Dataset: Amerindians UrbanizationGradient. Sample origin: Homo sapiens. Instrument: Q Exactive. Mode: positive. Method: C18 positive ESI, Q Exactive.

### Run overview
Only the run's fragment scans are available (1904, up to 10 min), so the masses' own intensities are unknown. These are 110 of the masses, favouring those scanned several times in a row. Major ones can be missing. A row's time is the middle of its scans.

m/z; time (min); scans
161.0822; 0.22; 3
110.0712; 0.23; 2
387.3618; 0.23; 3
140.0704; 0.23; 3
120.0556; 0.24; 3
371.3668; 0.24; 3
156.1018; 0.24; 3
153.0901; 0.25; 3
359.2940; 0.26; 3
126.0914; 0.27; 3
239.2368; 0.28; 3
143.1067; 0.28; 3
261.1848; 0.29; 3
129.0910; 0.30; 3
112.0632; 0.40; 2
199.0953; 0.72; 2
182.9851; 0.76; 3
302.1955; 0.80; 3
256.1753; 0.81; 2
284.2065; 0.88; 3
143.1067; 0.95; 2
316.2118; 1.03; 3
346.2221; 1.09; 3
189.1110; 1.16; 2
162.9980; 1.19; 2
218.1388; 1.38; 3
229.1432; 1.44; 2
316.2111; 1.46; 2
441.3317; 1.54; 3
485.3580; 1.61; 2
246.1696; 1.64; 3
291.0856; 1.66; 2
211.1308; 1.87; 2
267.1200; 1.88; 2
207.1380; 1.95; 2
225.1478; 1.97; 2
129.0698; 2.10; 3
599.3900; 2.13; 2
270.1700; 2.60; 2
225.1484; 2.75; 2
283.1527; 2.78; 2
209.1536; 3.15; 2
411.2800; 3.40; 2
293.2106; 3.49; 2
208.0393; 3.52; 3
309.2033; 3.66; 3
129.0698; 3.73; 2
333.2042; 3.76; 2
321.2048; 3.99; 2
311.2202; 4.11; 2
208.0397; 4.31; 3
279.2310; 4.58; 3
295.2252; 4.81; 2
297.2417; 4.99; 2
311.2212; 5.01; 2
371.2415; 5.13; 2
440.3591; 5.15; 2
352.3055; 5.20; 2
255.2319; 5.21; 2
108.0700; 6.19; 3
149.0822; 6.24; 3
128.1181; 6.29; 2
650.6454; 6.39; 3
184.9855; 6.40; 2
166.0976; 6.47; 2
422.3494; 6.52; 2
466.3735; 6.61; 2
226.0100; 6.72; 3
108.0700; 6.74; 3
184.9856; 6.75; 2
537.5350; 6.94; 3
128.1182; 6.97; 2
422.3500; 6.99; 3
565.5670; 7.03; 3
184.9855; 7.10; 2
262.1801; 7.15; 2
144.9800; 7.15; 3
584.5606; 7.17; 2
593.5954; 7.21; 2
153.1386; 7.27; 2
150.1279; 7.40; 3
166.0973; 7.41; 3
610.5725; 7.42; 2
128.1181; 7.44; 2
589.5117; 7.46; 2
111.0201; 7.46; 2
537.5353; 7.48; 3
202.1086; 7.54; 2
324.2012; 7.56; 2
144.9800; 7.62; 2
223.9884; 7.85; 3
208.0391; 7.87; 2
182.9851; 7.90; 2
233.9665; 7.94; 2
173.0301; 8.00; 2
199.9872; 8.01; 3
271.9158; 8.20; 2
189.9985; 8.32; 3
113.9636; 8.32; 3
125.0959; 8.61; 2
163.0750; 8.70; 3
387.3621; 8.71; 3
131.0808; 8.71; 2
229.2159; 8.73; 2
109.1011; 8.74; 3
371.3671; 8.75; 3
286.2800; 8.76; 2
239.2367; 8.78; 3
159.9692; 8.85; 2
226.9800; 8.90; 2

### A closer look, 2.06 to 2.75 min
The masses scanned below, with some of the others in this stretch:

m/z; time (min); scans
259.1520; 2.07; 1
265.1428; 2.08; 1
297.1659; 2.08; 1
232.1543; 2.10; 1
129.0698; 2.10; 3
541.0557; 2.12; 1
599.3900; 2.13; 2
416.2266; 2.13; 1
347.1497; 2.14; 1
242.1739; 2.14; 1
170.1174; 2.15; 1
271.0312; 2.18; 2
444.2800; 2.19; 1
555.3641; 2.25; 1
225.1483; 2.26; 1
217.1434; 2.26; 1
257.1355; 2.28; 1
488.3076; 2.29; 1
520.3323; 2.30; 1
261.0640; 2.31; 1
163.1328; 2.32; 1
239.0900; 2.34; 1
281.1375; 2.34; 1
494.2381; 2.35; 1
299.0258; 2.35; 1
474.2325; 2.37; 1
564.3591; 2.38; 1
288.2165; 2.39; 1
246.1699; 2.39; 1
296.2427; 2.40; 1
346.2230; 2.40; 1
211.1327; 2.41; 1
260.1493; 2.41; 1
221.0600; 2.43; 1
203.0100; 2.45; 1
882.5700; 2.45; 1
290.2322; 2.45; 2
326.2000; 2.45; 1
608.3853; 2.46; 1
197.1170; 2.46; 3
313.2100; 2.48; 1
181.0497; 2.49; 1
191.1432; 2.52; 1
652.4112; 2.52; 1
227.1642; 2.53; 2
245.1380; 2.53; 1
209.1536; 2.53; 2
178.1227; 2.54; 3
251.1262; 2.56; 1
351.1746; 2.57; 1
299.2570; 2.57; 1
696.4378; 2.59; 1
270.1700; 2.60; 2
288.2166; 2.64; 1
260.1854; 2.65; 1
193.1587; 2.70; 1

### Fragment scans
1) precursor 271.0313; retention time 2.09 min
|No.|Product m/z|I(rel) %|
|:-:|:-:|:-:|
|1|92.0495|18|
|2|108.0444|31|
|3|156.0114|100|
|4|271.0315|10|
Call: C9H10N4O2S2, seen as [M+H]+. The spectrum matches sulfamethizole, O=S(=O)(Nc1nnc(C)s1)c1ccc(N)cc1 (MSI level 2). Belongs to Benzenoids / Benzene and substituted derivatives.
Annotated peaks: 271.0315 C9H11N4O2S2+ precursor; 156.0114 C6H6NO2S+ (loss of C3H5N3S); 108.0444 C6H6NO+ (loss of C3H5N3OS2); 92.0495 C6H6N+ (loss of C3H5N3O2S2)

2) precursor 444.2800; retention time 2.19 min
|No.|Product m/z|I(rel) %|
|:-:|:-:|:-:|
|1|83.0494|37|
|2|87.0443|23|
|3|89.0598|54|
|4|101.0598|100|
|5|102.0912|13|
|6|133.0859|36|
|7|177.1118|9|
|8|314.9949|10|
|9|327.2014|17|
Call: Ion C19H42NO10+, likely [M+NH4]+ of C19H38O10; structure open.
Annotated peaks: 327.2014 C14H31O8+ (loss of C5H11NO2); 177.1118 C8H17O4+; 133.0859 C6H13O3+; 101.0598 C5H9O2+; 89.0598 C4H9O2+; 87.0443 C4H7O2+; 83.0494 C5H7O+

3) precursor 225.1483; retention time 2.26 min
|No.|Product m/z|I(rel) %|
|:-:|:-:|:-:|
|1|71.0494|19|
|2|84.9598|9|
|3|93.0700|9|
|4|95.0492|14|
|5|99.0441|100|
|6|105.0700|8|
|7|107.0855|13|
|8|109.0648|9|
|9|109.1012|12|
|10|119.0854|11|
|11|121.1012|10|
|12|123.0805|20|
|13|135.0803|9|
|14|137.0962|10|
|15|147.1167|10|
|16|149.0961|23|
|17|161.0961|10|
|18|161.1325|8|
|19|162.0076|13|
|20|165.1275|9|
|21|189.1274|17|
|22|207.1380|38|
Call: Ion C13H21O3+, likely [M+H]+ of C13H20O3; structure open.
Annotated peaks: 207.1380 C13H19O2+ (loss of H2O); 189.1274 C13H17O+ (loss of 2 H2O); 165.1275 C11H17O+ (loss of C2H4O2); 161.1325 C12H17+ (loss of CH2O2 + H2O); 161.0961 C11H13O+; 149.0961 C10H13O+ (loss of C3H8O2); 147.1167 C11H15+ (loss of C2H6O3); 137.0962 C9H13O+ (loss of C4H8O2); 135.0803 C9H11O+ (loss of C4H10O2); 123.0805 C8H11O+ (loss of C5H10O2); 119.0854 C9H11+ (loss of C4H10O3); 109.1012 C8H13+ (loss of C5H8O3); 109.0648 C7H9O+ (loss of C6H12O2); 107.0855 C8H11+ (loss of C5H10O3); 105.0700 C8H9+ (loss of C5H12O3); 99.0441 C5H7O2+ (loss of C8H14O); 95.0492 C6H7O+ (loss of C7H14O2); 93.0700 C7H9+ (loss of C6H12O3); 71.0494 C4H7O+ (loss of C9H14O2)

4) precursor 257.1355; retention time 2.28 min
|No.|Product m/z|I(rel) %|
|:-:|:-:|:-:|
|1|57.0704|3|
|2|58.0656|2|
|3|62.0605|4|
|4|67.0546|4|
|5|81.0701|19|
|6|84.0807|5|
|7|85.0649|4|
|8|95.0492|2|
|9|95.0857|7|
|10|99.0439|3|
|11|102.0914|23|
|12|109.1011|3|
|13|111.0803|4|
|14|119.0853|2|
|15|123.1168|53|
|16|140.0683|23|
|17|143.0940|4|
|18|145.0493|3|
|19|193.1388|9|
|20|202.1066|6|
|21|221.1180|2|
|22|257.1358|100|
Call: Ion C11H22NaO5+, likely [M+Na]+ of C11H22O5; structure open. This ion alone may not settle the call.
Annotated peaks: 257.1358 C11H22NaO5+ precursor; 145.0493 C6H9O4+; 123.1168 C9H15+; 111.0803 C7H11O+; 109.1011 C8H13+; 99.0439 C5H7O2+; 95.0857 C7H11+; 85.0649 C5H9O+ (loss of C6H13NaO4); 81.0701 C6H9+; 67.0546 C5H7+; 57.0704 C4H9+

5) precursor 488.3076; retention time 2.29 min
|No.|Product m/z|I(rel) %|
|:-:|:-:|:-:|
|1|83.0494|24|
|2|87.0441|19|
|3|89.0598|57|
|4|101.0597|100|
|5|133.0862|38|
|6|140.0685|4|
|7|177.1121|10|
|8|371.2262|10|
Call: Ion C21H46NO11+, likely [M+NH4]+ of C21H42O11; structure open.
Annotated peaks: 371.2262 C16H35O9+ (loss of C5H11NO2); 177.1121 C8H17O4+; 133.0862 C6H13O3+; 101.0597 C5H9O2+; 89.0598 C4H9O2+; 87.0441 C4H7O2+; 83.0494 C5H7O+

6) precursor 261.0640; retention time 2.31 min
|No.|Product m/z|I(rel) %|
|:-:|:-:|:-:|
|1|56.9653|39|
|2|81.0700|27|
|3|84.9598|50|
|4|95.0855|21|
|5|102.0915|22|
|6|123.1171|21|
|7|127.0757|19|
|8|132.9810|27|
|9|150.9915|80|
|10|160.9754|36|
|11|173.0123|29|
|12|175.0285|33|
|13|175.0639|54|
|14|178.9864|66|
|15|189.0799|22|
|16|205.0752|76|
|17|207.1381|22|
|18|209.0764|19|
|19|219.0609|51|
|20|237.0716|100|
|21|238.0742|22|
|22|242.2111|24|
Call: Neutral losses: C3H2O3 to 175.0639. Low-mass fragments fit 95.0855 C7H11+, 81.0700 C6H9+.

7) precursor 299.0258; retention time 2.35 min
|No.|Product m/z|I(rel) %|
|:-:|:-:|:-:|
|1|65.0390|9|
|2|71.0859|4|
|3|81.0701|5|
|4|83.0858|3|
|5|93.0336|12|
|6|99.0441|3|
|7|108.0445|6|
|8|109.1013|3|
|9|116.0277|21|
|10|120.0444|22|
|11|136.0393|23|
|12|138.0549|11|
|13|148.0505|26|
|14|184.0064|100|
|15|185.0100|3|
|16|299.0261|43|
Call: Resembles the [M+H]+ spectrum of sulfamethizole (Cc1nnc(NS(=O)(=O)c2ccc(N)cc2)s1, m/z 271.0318); the precursor differs by +CO. That gives C10H10N4O3S2 ([M+H]+). The scaffold is a hypothesis.
Annotated peaks: 299.0261 C10H11N4O3S2+ precursor; 184.0064 C7H6NO3S+ (loss of C3H5N3S); 148.0505 C7H6N3O+ (loss of C3H5NO2S2); 138.0549 C7H8NO2+ (loss of C3H3N3OS2); 136.0393 C7H6NO2+ (loss of C3H5N3OS2); 120.0444 C7H6NO+ (loss of C3H5N3O2S2); 116.0277 C3H6N3S+ (loss of C7H5NO3S); 108.0445 C6H6NO+ (loss of C4H5N3O2S2); 93.0336 C6H5O+; 65.0390 C5H5+

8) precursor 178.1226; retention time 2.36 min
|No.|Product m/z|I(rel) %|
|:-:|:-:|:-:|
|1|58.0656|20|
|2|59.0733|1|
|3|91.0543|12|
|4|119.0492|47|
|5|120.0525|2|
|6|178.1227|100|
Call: Ion formula C11H16NO+; adduct and structure open. Likely class: Benzene and substituted derivatives.
Ranked candidates for C11H16NO [M]+: (3-formylphenyl)methyl-trimethylazanium, C[N+](C)(C)Cc1cccc(C=O)c1 31%; (2-formylphenyl)methyl-trimethylazanium, C[N+](C)(C)Cc1ccccc1C=O 27%; trimethyl(phenacyl)azanium, C[N+](C)(C)CC(=O)c1ccccc1 16%; (4-formylphenyl)methyl-trimethylazanium, C[N+](C)(C)Cc1ccc(C=O)cc1 4%; none of these 22%
Annotated peaks: 178.1227 C11H16NO+ precursor; 119.0492 C8H7O+ (loss of C3H9N); 91.0543 C7H7+ (loss of C4H9NO); 58.0656 C3H8N+ (loss of C8H8O)

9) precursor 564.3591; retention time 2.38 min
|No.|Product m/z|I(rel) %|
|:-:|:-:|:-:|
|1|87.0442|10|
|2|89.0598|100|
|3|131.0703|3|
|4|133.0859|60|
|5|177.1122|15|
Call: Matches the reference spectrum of dodecaethylene glycol. Formula C24H50O13, ion [M+NH4]+, structure OCCOCCOCCOCCOCCOCCOCCOCCOCCOCCOCCOCCO. Compound class: Organic oxygen compounds > Organooxygen compounds.
Annotated peaks: 177.1122 C8H17O4+; 133.0859 C6H13O3+; 131.0703 C6H11O3+; 89.0598 C4H9O2+; 87.0442 C4H7O2+

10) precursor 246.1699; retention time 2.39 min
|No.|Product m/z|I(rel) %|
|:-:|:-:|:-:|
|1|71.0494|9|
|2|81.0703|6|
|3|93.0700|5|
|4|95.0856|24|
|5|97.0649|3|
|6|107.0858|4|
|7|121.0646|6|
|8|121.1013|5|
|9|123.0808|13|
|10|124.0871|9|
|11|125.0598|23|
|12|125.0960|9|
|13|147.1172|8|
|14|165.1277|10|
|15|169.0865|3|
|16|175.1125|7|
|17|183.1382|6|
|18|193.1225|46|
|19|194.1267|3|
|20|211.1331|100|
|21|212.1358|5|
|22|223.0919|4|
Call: Ion C12H24NO4+, likely [M+NH4]+ of C12H20O4; structure open.
Annotated peaks: 211.1331 C12H19O3+ (loss of H2O + NH3); 193.1225 C12H17O2+ (loss of 2 H2O + NH3); 183.1382 C11H19O2+ (loss of CH5NO2); 175.1125 C12H15O+; 165.1277 C11H17O+; 147.1172 C11H15+; 125.0960 C8H13O+ (loss of C4H11NO3); 125.0598 C7H9O2+; 123.0808 C8H11O+; 121.0646 C8H9O+; 107.0858 C8H11+; 95.0856 C7H11+ (loss of C5H13NO4); 93.0700 C7H9+; 81.0703 C6H9+ (loss of C6H15NO4); 71.0494 C4H7O+ (loss of C8H17NO3)

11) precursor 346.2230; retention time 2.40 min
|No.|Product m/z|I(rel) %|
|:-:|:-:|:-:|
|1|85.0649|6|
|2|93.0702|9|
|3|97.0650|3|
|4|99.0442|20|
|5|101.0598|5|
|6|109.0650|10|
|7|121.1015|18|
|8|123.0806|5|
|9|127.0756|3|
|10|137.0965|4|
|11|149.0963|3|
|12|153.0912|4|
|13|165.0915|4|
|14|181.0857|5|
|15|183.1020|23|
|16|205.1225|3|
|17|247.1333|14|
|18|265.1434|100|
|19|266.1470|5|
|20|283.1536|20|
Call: Ion C17H32NO6+, likely [M+NH4]+ of C17H28O6; structure open.
Annotated peaks: 283.1536 C15H23O5+; 265.1434 C15H21O4+; 247.1333 C15H19O3+; 183.1020 C10H15O3+ (loss of C7H17NO3); 181.0857 C10H13O3+; 123.0806 C8H11O+; 109.0650 C7H9O+; 101.0598 C5H9O2+; 99.0442 C5H7O2+; 93.0702 C7H9+; 85.0649 C5H9O+

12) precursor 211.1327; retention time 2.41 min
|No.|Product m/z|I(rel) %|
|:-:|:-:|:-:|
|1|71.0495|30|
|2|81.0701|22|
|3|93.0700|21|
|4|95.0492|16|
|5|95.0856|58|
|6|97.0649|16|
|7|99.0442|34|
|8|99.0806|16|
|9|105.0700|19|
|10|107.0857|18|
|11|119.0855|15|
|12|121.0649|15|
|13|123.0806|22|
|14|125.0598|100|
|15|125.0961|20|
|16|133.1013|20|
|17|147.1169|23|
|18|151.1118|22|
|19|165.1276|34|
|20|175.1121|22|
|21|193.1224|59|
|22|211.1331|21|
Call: Appears at about the same time as scan 10, and together they fit one molecule, C12H20O4, as [M+NH4]+ there and [M+H-H2O]+ here. That would make the ion C12H19O3+.
Annotated peaks: 211.1331 C12H19O3+ precursor; 193.1224 C12H17O2+ (loss of H2O); 175.1121 C12H15O+ (loss of 2 H2O); 165.1276 C11H17O+ (loss of CH2O2); 151.1118 C10H15O+ (loss of C2H4O2); 147.1169 C11H15+ (loss of CH2O2 + H2O); 133.1013 C10H13+ (loss of C2H6O3); 125.0961 C8H13O+ (loss of C4H6O2); 125.0598 C7H9O2+ (loss of C5H10O); 123.0806 C8H11O+ (loss of C4H8O2); 121.0649 C8H9O+ (loss of C4H10O2); 119.0855 C9H11+ (loss of C3H8O3); 107.0857 C8H11+ (loss of C4H8O3); 105.0700 C8H9+ (loss of C4H10O3); 99.0806 C6H11O+ (loss of C6H8O2); 99.0442 C5H7O2+ (loss of C7H12O); 97.0649 C6H9O+ (loss of C6H10O2); 95.0856 C7H11+ (loss of C5H8O3); 95.0492 C6H7O+ (loss of C6H12O2); 93.0700 C7H9+ (loss of C5H10O3); 81.0701 C6H9+ (loss of C6H10O3); 71.0495 C4H7O+ (loss of C8H12O2)

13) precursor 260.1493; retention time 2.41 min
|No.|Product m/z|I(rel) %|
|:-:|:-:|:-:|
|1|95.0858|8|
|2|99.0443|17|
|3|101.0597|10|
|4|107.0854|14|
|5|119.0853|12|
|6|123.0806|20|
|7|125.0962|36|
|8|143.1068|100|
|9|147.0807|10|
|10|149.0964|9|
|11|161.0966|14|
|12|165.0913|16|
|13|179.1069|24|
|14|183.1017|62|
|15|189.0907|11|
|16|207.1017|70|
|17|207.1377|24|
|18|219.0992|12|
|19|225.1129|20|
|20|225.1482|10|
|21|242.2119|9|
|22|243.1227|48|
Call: Ion formula C12H22NO5+; adduct and structure open.
Annotated peaks: 243.1227 C12H19O5+ (loss of NH3); 225.1129 C12H17O4+ (loss of H2O + NH3); 207.1017 C12H15O3+ (loss of 2 H2O + NH3); 189.0907 C12H13O2+; 183.1017 C10H15O3+ (loss of C2H7NO2); 179.1069 C11H15O2+; 165.0913 C10H13O2+; 161.0966 C11H13O+; 149.0964 C10H13O+; 147.0807 C10H11O+; 143.1068 C8H15O2+ (loss of C4H7NO3); 125.0962 C8H13O+ (loss of C4H9NO4); 123.0806 C8H11O+ (loss of C4H11NO4); 119.0853 C9H11+; 107.0854 C8H11+ (loss of C4H11NO5); 101.0597 C5H9O2+ (loss of C7H13NO3); 99.0443 C5H7O2+ (loss of C7H15NO3); 95.0858 C7H11+ (loss of C5H11NO5)

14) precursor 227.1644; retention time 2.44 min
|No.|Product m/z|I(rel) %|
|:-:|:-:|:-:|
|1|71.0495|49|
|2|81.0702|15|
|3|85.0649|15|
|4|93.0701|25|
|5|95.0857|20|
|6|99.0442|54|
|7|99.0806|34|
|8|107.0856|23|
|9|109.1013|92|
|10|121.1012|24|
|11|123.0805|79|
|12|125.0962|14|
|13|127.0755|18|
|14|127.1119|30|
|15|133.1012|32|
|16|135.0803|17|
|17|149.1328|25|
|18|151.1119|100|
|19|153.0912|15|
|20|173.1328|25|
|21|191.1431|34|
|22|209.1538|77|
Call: Level 3: related to the [M+H]+ ion of 7-methylidene-10-oxo-4-propan-2-ylundec-5-enoic acid, C=C(C=CC(CCC(=O)O)C(C)C)CCC(C)=O, with -C2H2 (-26.0157 Da). That gives C13H22O3 ([M+H]+). The link is tentative.
Annotated peaks: 209.1538 C13H21O2+ (loss of H2O); 191.1431 C13H19O+ (loss of 2 H2O); 173.1328 C13H17+ (loss of 3 H2O); 153.0912 C9H13O2+ (loss of C4H10O); 151.1119 C10H15O+ (loss of C3H8O2); 149.1328 C11H17+ (loss of C2H6O3); 133.1012 C10H13+; 127.1119 C8H15O+ (loss of C5H8O2); 127.0755 C7H11O2+ (loss of C6H12O); 123.0805 C8H11O+ (loss of C5H12O2); 109.1013 C8H13+ (loss of C5H10O3); 107.0856 C8H11+ (loss of C5H12O3); 99.0442 C5H7O2+ (loss of C8H16O); 95.0857 C7H11+ (loss of C6H12O3); 93.0701 C7H9+ (loss of C6H14O3); 85.0649 C5H9O+ (loss of C8H14O2); 81.0702 C6H9+ (loss of C7H14O3); 71.0495 C4H7O+ (loss of C9H16O2)

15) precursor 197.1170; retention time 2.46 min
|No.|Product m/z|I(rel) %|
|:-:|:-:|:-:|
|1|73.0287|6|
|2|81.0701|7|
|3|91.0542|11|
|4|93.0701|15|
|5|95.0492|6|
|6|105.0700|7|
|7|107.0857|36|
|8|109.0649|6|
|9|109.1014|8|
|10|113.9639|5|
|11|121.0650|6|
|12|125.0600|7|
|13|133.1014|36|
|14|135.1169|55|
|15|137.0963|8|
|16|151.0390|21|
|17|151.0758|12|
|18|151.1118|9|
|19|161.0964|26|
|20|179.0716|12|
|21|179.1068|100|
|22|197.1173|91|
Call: Neutral formula C11H16O3 ([M+H]+); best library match Loliolide, SMILES CC1(C)CC(O)CC2(C)OC(=O)C=C12. (Benzofurans).
Annotated peaks: 197.1173 C11H17O3+ precursor; 179.1068 C11H15O2+ (loss of H2O); 161.0964 C11H13O+ (loss of 2 H2O); 151.1118 C10H15O+ (loss of CH2O2); 151.0758 C9H11O2+ (loss of C2H6O); 137.0963 C9H13O+ (loss of C2H4O2); 135.1169 C10H15+ (loss of CH2O3); 133.1014 C10H13+ (loss of CH2O2 + H2O); 121.0650 C8H9O+ (loss of C3H8O2); 109.1014 C8H13+ (loss of C3H4O3); 109.0649 C7H9O+ (loss of C4H8O2); 107.0857 C8H11+ (loss of C3H6O3); 105.0700 C8H9+ (loss of C3H8O3); 95.0492 C6H7O+ (loss of C5H10O2); 93.0701 C7H9+ (loss of C4H8O3); 91.0542 C7H7+ (loss of C4H10O3); 81.0701 C6H9+ (loss of C5H8O3)

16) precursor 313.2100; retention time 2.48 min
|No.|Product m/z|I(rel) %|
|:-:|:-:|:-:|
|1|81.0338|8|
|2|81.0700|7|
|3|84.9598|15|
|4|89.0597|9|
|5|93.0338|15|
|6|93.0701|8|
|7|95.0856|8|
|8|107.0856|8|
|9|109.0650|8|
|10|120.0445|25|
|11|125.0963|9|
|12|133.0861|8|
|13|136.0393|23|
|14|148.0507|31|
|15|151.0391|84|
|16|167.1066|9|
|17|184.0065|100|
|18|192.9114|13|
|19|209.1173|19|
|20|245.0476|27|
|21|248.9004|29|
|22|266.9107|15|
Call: Low-mass fragments fit 107.0856 C8H11+, 95.0856 C7H11+, 93.0701 C7H9+, 89.0597 C4H9O2+, 81.0700 C6H9+.

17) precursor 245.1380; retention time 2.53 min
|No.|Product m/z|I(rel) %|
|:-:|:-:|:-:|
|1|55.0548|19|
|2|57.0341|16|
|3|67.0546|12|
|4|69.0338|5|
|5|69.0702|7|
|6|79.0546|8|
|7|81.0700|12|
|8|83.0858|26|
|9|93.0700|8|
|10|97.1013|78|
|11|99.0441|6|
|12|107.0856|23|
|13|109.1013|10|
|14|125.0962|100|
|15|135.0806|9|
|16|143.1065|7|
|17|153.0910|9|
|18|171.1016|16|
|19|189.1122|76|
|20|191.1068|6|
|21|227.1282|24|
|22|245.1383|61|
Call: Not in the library, but it fragments like Diethyl 2-methyl-3-oxosuccinate (CCOC(=O)C(=O)C(C)C(=O)OCC) offset by +42.0470 = +C3H6. Ion C12H21O5+, neutral C12H20O5. The scaffold is a hypothesis.
Annotated peaks: 245.1383 C12H21O5+ precursor; 189.1122 C9H17O4+ (loss of C3H4O); 171.1016 C9H15O3+ (loss of C3H6O2); 153.0910 C9H13O2+ (loss of C3H8O3); 135.0806 C9H11O+; 125.0962 C8H13O+ (loss of C4H8O4); 109.1013 C8H13+ (loss of C4H8O5); 107.0856 C8H11+ (loss of C4H10O5); 97.1013 C7H13+ (loss of C5H8O5); 93.0700 C7H9+ (loss of C5H12O5); 83.0858 C6H11+ (loss of C6H10O5); 81.0700 C6H9+ (loss of C6H12O5); 79.0546 C6H7+ (loss of C6H14O5); 69.0702 C5H9+ (loss of C7H12O5); 69.0338 C4H5O+ (loss of C8H16O4); 67.0546 C5H7+ (loss of C7H14O5); 57.0341 C3H5O+ (loss of C9H16O4); 55.0548 C4H7+ (loss of C8H14O5)

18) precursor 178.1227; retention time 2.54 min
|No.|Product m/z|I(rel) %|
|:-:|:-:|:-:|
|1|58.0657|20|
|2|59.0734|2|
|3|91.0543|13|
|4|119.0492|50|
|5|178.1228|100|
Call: Ion formula C11H16NO+; adduct and structure open. Likely class: Benzene and substituted derivatives.
Ranked candidates for C11H16NO [M]+: (3-formylphenyl)methyl-trimethylazanium, C[N+](C)(C)Cc1cccc(C=O)c1 31%; (2-formylphenyl)methyl-trimethylazanium, C[N+](C)(C)Cc1ccccc1C=O 27%; trimethyl(phenacyl)azanium, C[N+](C)(C)CC(=O)c1ccccc1 16%; (4-formylphenyl)methyl-trimethylazanium, C[N+](C)(C)Cc1ccc(C=O)cc1 4%; none of these 22%
Annotated peaks: 178.1228 C11H16NO+ precursor; 119.0492 C8H7O+ (loss of C3H9N); 91.0543 C7H7+ (loss of C4H9NO); 58.0657 C3H8N+ (loss of C8H8O)

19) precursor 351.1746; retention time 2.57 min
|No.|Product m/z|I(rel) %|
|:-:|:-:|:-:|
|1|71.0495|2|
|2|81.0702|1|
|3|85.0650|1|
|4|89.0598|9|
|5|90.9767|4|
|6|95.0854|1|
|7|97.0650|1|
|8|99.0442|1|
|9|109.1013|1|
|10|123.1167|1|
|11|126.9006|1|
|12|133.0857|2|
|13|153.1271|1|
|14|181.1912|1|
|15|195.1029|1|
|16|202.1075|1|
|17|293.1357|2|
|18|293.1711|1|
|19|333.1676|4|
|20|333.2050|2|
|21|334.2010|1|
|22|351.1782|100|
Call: Ion formula probably C17H28NaO6+. A better scan would help confirm this.
Annotated peaks: 351.1782 C17H28NaO6+ precursor; 333.1676 C17H26NaO5+ (loss of H2O); 293.1711 C15H26NaO4+ (loss of C2H2O2); 293.1357 C14H22NaO5+ (loss of C3H6O); 195.1029 C11H15O3+ (loss of C6H13NaO3); 153.1271 C10H17O+ (loss of C7H11NaO5); 133.0857 C6H13O3+; 123.1167 C9H15+; 109.1013 C8H13+; 99.0442 C5H7O2+; 97.0650 C6H9O+; 95.0854 C7H11+; 89.0598 C4H9O2+; 85.0650 C5H9O+; 81.0702 C6H9+; 71.0495 C4H7O+

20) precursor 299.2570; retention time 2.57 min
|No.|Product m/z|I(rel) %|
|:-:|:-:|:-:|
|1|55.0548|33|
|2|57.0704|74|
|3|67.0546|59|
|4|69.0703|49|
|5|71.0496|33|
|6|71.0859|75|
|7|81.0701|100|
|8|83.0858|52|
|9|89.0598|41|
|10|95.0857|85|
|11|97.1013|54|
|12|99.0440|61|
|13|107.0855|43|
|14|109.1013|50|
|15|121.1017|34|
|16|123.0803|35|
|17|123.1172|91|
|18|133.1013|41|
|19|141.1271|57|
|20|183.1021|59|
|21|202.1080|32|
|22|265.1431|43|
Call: Ion formula C18H35O3+; adduct and structure open.
Annotated peaks: 141.1271 C9H17O+ (loss of C9H18O2); 133.1013 C10H13+; 123.1172 C9H15+ (loss of C9H20O3); 123.0803 C8H11O+; 109.1013 C8H13+ (loss of C10H22O3); 107.0855 C8H11+; 99.0440 C5H7O2+; 97.1013 C7H13+; 95.0857 C7H11+; 83.0858 C6H11+; 81.0701 C6H9+; 71.0859 C5H11+; 71.0496 C4H7O+; 69.0703 C5H9+; 67.0546 C5H7+; 57.0704 C4H9+; 55.0548 C4H7+

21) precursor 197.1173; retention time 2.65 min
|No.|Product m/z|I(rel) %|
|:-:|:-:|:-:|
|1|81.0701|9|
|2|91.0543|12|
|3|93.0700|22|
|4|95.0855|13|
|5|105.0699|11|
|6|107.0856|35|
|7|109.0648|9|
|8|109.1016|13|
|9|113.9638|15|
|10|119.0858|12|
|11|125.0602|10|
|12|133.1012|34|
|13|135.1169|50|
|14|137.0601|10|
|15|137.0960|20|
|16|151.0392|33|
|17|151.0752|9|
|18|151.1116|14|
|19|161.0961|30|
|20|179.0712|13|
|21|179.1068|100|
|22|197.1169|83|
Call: Formula C11H16O3, ion [M+H]+. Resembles Loliolide (CC1(C)CC(O)CC2(C)OC(=O)C=C12) but not peak for peak; possibly an isomer. (Organoheterocyclic compounds > Benzofurans).
Annotated peaks: 197.1169 C11H17O3+ precursor; 179.1068 C11H15O2+ (loss of H2O); 161.0961 C11H13O+ (loss of 2 H2O); 151.1116 C10H15O+ (loss of CH2O2); 151.0752 C9H11O2+ (loss of C2H6O); 137.0960 C9H13O+ (loss of C2H4O2); 137.0601 C8H9O2+ (loss of C3H8O); 135.1169 C10H15+ (loss of CH2O3); 133.1012 C10H13+ (loss of CH2O2 + H2O); 119.0858 C9H11+ (loss of C2H6O3); 109.1016 C8H13+ (loss of C3H4O3); 109.0648 C7H9O+ (loss of C4H8O2); 107.0856 C8H11+ (loss of C3H6O3); 105.0699 C8H9+ (loss of C3H8O3); 95.0855 C7H11+ (loss of C4H6O3); 93.0700 C7H9+ (loss of C4H8O3); 91.0543 C7H7+ (loss of C4H10O3); 81.0701 C6H9+ (loss of C5H8O3)

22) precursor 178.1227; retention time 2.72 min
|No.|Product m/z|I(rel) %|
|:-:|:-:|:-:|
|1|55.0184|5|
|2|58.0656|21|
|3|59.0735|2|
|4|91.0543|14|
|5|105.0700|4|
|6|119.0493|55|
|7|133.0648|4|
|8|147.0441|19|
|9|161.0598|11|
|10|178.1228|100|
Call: Ion formula C11H16NO+; adduct and structure open.
Ranked candidates for C11H16NO [M]+: (2-formylphenyl)methyl-trimethylazanium, C[N+](C)(C)Cc1ccccc1C=O 16%; trimethyl(phenacyl)azanium, C[N+](C)(C)CC(=O)c1ccccc1 9%; (3-formylphenyl)methyl-trimethylazanium, C[N+](C)(C)Cc1cccc(C=O)c1 6%; none of these 69%
Annotated peaks: 178.1228 C11H16NO+ precursor; 133.0648 C9H9O+ (loss of C2H7N); 119.0493 C8H7O+ (loss of C3H9N); 105.0700 C8H9+ (loss of C3H7NO); 91.0543 C7H7+ (loss of C4H9NO); 58.0656 C3H8N+ (loss of C8H8O); 55.0184 C3H3O+ (loss of C8H13N)

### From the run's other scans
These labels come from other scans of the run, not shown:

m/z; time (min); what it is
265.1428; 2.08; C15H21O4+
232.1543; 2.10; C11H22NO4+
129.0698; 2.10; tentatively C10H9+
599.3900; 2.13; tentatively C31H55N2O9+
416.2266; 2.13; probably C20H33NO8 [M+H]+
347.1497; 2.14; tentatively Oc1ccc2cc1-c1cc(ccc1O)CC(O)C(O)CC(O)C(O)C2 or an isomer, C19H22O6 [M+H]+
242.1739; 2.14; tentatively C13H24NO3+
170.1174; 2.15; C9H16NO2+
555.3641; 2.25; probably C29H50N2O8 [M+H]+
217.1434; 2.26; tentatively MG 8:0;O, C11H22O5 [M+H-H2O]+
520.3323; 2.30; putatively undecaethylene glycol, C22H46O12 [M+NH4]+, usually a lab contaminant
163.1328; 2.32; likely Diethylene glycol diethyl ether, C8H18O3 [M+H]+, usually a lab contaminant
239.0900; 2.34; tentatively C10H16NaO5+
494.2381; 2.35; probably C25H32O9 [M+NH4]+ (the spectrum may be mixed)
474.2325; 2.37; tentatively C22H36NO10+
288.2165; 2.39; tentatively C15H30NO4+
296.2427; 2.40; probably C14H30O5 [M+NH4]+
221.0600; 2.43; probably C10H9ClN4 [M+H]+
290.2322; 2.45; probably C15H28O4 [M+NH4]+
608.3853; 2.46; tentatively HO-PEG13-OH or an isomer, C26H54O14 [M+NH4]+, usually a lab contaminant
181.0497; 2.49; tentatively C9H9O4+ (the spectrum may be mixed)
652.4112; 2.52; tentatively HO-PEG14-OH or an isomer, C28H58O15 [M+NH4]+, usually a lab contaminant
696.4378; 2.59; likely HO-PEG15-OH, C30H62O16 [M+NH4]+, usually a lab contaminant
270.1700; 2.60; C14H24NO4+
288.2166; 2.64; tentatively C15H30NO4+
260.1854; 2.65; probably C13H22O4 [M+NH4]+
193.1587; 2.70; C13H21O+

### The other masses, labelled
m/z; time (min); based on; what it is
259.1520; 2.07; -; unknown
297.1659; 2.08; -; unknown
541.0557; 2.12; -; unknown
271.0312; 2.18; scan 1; putatively sulfamethizole, C9H10N4O2S2 [M+H]+, often an added standard
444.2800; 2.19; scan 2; probably C19H38O10 [M+NH4]+
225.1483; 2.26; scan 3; probably C13H20O3 [M+H]+
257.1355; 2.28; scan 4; probably C11H22O5 [M+Na]+
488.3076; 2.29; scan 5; probably C21H42O11 [M+NH4]+
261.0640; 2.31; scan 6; unknown
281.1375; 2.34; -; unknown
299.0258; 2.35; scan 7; probably C10H10N4O3S2 [M+H]+
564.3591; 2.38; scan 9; putatively dodecaethylene glycol, C24H50O13 [M+NH4]+, usually a lab contaminant
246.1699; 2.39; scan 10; probably C12H20O4 [M+NH4]+
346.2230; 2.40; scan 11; probably C17H28O6 [M+NH4]+
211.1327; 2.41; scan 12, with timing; probably [M+H-H2O]+ of the molecule that gives 246.1699 (C12H20O4)
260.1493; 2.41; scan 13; C12H22NO5+
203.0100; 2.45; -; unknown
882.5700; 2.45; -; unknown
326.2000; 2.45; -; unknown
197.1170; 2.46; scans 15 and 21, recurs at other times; putatively Loliolide, C11H16O3 [M+H]+ (perhaps background, or a peak's tail)
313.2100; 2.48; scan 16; unknown
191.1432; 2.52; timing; probably [M+H-2H2O]+ of the molecule that gives 227.1642 (C13H22O3)
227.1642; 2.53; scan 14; probably C13H22O3 [M+H]+
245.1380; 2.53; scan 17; C12H21O5+
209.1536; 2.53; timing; probably [M+H-H2O]+ of the molecule that gives 227.1642 (C13H22O3)
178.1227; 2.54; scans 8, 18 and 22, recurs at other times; C11H16NO+ (perhaps background, or a peak's tail)
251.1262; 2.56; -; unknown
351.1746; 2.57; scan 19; tentatively C17H28NaO6+
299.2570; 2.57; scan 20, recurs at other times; C18H35O3+ (perhaps background, or a peak's tail)

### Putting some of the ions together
- At 2.39 min, 2 masses probably come from one molecule, C12H20O4: 246.1699 [M+NH4]+ and 211.1327 [M+H-H2O]+.
- At 2.53 min, 3 masses probably come from one molecule, C13H22O3: 227.1642 [M+H]+, 209.1536 [M+H-H2O]+ and 191.1432 [M+H-2H2O]+.